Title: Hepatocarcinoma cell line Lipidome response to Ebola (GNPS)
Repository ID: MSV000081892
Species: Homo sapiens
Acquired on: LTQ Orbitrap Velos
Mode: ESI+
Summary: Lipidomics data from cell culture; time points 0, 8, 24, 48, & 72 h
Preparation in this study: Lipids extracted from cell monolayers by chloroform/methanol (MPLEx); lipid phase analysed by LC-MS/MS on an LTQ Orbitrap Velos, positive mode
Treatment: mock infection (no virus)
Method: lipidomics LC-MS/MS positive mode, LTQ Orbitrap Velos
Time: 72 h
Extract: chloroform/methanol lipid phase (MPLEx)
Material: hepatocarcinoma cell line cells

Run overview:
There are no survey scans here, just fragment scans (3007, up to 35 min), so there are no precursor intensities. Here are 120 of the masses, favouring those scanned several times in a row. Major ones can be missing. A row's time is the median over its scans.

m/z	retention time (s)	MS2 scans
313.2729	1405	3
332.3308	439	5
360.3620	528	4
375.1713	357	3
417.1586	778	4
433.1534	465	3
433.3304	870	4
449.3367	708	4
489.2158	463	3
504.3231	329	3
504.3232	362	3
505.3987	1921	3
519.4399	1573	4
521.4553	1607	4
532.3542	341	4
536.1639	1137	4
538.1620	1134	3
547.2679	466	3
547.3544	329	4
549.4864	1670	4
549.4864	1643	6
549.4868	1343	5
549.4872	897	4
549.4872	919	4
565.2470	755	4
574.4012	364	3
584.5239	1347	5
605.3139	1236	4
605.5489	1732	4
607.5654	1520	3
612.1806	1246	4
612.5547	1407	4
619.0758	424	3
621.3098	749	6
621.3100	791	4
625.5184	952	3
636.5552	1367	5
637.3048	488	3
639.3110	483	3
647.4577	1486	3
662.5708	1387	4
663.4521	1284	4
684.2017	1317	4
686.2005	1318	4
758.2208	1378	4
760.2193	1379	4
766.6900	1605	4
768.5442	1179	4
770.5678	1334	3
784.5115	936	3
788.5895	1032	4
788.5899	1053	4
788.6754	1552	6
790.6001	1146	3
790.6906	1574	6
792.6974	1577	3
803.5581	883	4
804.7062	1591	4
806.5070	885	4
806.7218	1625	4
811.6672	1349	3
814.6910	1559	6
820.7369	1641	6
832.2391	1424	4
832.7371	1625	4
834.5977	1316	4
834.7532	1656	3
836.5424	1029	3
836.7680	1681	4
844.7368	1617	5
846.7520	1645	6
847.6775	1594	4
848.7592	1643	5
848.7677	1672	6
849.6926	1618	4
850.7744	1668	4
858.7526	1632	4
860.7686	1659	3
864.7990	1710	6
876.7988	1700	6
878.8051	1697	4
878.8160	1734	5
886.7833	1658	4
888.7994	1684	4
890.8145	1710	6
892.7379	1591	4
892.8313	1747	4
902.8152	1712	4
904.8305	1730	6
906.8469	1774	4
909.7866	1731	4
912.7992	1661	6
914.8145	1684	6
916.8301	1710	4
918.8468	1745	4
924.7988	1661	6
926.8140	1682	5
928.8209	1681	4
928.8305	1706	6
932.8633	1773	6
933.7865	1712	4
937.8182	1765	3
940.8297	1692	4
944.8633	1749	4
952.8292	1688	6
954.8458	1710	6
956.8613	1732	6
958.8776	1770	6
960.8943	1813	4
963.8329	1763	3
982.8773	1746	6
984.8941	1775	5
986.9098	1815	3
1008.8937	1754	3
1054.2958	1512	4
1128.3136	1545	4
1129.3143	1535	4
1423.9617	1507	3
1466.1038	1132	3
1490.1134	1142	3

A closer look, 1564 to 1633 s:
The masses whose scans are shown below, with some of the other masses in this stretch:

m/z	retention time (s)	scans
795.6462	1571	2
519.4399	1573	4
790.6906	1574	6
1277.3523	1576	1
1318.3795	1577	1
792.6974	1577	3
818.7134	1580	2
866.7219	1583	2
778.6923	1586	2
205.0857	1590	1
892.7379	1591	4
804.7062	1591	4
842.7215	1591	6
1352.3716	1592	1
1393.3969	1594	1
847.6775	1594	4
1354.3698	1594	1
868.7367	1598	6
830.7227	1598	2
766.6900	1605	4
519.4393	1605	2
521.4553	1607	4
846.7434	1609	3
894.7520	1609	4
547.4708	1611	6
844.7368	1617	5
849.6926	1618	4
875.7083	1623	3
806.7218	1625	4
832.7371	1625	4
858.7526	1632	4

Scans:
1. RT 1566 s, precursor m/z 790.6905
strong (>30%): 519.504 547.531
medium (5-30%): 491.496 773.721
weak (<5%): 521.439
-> Tentative composition C49H92NO6+. This scan alone may not settle the call.

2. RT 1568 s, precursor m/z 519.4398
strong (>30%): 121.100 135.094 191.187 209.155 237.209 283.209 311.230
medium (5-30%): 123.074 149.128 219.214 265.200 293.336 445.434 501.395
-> Ion formula C33H59O4+; adduct and structure open. This scan alone may not settle the call.

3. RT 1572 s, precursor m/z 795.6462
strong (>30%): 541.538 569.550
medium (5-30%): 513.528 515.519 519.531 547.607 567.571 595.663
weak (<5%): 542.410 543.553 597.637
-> Ion formula C49H88NaO6+; adduct and structure open. This scan alone may not settle the call.

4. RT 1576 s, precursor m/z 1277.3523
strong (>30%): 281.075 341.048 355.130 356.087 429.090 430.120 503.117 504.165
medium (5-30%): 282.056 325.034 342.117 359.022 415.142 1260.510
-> Likely siloxane background ion. This scan alone may not settle the call.

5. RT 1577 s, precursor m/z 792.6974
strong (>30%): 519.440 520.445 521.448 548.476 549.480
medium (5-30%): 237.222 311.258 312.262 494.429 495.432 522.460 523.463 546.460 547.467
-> Tentative composition C49H92NO6+. What was isolated is the M+2 isotope of that ion.

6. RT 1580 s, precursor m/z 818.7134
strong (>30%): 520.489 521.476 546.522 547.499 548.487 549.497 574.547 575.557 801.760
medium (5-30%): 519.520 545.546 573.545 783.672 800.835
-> Tentative composition C51H94NO6+. What was isolated is the M+2 isotope of that ion.

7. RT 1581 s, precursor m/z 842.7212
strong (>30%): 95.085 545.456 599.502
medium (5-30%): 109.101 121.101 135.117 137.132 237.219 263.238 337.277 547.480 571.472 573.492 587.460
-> Peaks explained: 599.502 C39H67O4+, 545.456 C35H61O4+, 95.085 C7H11+. triacylglycerol; TG 50:5; C53H92O6; [M+NH4]+.

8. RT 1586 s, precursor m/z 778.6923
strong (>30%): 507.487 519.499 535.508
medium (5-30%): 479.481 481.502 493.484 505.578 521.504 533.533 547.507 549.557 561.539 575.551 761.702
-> Ion formula C48H92NO6+; adduct and structure open. This scan alone may not settle the call.

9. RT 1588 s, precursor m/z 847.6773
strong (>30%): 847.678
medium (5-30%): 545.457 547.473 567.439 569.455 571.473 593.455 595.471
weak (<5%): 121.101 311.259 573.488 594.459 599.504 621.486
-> Appears at about the same time as scan 7, and together they fit one molecule, C53H92O6, as [M+NH4]+ there and [M+Na]+ here. That would make the ion C53H92NaO6+.

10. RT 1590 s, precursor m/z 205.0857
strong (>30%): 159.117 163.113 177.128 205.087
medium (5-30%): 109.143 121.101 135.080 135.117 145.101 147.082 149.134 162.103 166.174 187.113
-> Tentative composition C12H13O3+. The call may need more than this one scan.

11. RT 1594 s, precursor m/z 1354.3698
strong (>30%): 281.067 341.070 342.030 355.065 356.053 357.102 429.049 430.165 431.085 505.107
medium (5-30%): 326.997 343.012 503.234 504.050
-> Likely siloxane background ion. This scan alone may not settle the call.

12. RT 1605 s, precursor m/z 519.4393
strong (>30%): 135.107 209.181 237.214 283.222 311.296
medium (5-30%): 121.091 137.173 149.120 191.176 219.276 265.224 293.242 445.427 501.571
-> Tentative composition C33H59O4+. Much of the strong signal is not assigned to this ion.

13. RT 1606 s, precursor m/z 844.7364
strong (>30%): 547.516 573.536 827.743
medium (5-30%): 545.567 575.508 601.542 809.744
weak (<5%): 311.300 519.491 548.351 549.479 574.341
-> Tentative composition C53H98NO6+. This scan alone may not settle the call.

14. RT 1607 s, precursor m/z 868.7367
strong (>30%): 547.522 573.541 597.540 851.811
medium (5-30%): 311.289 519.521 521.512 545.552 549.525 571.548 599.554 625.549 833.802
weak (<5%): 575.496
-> Tentative composition C55H98NO6+.

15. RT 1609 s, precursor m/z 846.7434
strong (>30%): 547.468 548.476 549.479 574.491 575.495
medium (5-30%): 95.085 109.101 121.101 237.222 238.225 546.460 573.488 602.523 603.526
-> Tentative composition C53H98NO6+. What was isolated is the M+2 isotope of that ion.

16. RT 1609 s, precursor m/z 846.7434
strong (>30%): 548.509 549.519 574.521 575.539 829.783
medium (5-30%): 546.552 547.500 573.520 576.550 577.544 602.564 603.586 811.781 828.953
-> Tentative composition C53H98NO6+. What was isolated is the M+2 isotope of that ion.

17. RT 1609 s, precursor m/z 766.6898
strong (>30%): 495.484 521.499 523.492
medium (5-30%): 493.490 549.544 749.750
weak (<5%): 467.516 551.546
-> Tentative composition C47H92NO6+. This scan alone may not settle the call.

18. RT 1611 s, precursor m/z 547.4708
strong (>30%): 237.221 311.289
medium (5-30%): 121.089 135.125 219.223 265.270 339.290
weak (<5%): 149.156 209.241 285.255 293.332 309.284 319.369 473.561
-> Tentative composition C35H63O4+. This scan alone may not settle the call. Much of the strong signal is not assigned to this ion.

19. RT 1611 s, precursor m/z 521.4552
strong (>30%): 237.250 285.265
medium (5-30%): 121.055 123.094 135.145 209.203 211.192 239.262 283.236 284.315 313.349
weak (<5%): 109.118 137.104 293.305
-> Tentative composition C33H61O4+. This scan alone may not settle the call.

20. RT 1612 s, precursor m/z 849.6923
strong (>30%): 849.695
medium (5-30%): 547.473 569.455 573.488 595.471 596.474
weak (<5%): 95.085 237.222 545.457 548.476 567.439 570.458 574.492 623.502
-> Fragment formulas: 573.488 C37H65O4+, 547.473 C35H63O4+, 545.457 C35H61O4+. Tentative composition C53H94NaO6+.

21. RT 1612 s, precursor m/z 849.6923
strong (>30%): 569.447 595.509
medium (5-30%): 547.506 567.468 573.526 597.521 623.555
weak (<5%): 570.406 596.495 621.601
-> Tentative composition C53H94NaO6+. This scan alone may not settle the call.

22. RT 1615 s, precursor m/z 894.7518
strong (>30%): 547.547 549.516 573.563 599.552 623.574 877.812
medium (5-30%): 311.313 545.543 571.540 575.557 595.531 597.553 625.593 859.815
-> Fragment formulas: 623.574 C43H75O2+, 547.547 C37H71O2+. Tentative composition C57H100NO6+.

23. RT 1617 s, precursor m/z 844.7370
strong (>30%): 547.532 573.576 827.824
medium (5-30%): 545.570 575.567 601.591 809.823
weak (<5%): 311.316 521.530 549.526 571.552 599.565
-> Ion formula C53H98NO6+; adduct and structure open. This scan alone may not settle the call. Much of the strong signal is not assigned to this ion.

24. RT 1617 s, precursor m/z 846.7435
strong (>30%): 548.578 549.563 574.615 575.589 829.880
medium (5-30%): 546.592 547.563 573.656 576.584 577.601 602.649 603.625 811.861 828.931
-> Tentative composition C53H98NO6+. What was isolated is the M+2 isotope of that ion.

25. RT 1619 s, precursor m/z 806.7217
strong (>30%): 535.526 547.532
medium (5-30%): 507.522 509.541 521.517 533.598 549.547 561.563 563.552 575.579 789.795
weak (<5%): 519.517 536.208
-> Tentative composition C50H96NO6+. This scan alone may not settle the call.

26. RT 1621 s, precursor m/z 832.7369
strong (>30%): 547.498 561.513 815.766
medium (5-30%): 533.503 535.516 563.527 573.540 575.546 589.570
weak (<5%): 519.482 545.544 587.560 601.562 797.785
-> Tentative composition C52H98NO6+.

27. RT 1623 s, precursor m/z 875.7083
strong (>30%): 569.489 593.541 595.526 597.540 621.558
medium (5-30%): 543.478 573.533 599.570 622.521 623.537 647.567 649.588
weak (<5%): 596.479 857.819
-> Tentative composition C55H96NaO6+.

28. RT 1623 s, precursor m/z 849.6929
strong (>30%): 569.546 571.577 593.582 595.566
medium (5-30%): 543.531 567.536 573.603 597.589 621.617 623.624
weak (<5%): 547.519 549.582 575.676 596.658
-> C53H94NaO6+; most likely C53H94O6 as [M+Na]+. No structure assigned. Likely class: Glycerolipids. This scan alone may not settle the call.

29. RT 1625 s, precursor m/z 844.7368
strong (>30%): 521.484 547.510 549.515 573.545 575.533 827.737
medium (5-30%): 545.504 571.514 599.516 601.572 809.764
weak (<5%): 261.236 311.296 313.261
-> Comes out with scan 28, and the two masses fit one molecule, C53H94O6, as [M+Na]+ there and [M+NH4]+ here. That would make the ion C53H98NO6+.

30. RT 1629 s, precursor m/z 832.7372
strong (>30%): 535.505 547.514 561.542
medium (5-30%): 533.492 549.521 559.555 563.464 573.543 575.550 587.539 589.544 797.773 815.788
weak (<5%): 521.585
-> Fragment formulas: 587.539 C39H71O3+, 533.492 C35H65O3+. Tentative composition C52H98NO6+.

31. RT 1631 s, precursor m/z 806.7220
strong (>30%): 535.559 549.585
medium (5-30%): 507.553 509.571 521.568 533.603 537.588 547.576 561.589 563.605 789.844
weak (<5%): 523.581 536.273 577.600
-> Tentative composition C50H96NO6+. This scan alone may not settle the call.

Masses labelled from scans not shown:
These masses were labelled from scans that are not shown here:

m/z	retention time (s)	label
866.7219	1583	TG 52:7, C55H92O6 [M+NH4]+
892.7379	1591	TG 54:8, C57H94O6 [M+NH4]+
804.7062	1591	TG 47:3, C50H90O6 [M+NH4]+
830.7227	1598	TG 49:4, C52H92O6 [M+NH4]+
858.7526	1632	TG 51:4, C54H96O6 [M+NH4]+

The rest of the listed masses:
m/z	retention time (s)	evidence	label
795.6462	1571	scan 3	probably C49H88NaO6+
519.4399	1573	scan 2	probably C33H59O4+
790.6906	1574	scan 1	tentatively C49H92NO6+
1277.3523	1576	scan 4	probably a siloxane background ion
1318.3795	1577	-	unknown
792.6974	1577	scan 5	perhaps an isotope peak of C49H92NO6+
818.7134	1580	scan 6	perhaps an isotope peak of C51H94NO6+
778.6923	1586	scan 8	probably C48H92NO6+
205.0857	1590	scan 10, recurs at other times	tentatively C12H13O3+ (perhaps background, or a peak's tail)
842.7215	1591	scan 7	TG 50:5, C53H92O6 [M+NH4]+
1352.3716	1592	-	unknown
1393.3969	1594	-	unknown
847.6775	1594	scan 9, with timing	probably [M+Na]+ of the molecule that gives 842.7215 (TG 50:5)
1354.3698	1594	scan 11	probably a siloxane background ion
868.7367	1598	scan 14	tentatively C55H98NO6+
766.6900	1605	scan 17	tentatively C47H92NO6+
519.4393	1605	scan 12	tentatively C33H59O4+ (the spectrum may be mixed)
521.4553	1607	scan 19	tentatively C33H61O4+
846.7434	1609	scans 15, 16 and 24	perhaps an isotope peak of C53H98NO6+
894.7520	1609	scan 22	tentatively C57H100NO6+
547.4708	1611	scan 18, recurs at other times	tentatively C35H63O4+ (the spectrum may be mixed) (perhaps background, or a peak's tail)
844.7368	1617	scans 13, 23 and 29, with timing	probably [M+NH4]+ of the molecule that gives 849.6926 (C53H94O6)
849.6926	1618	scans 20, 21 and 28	probably C53H94O6 [M+Na]+
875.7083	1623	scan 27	tentatively C55H96NaO6+
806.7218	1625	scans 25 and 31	tentatively C50H96NO6+
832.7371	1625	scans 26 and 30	tentatively C52H98NO6+

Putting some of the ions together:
- At 1591 s, 2 masses probably come from one molecule, TG 50:5 (C53H92O6): 842.7215 [M+NH4]+ and 847.6775 [M+Na]+.
- At 1618 s, 2 masses probably come from one molecule, C53H94O6: 849.6926 [M+Na]+ and 844.7368 [M+NH4]+.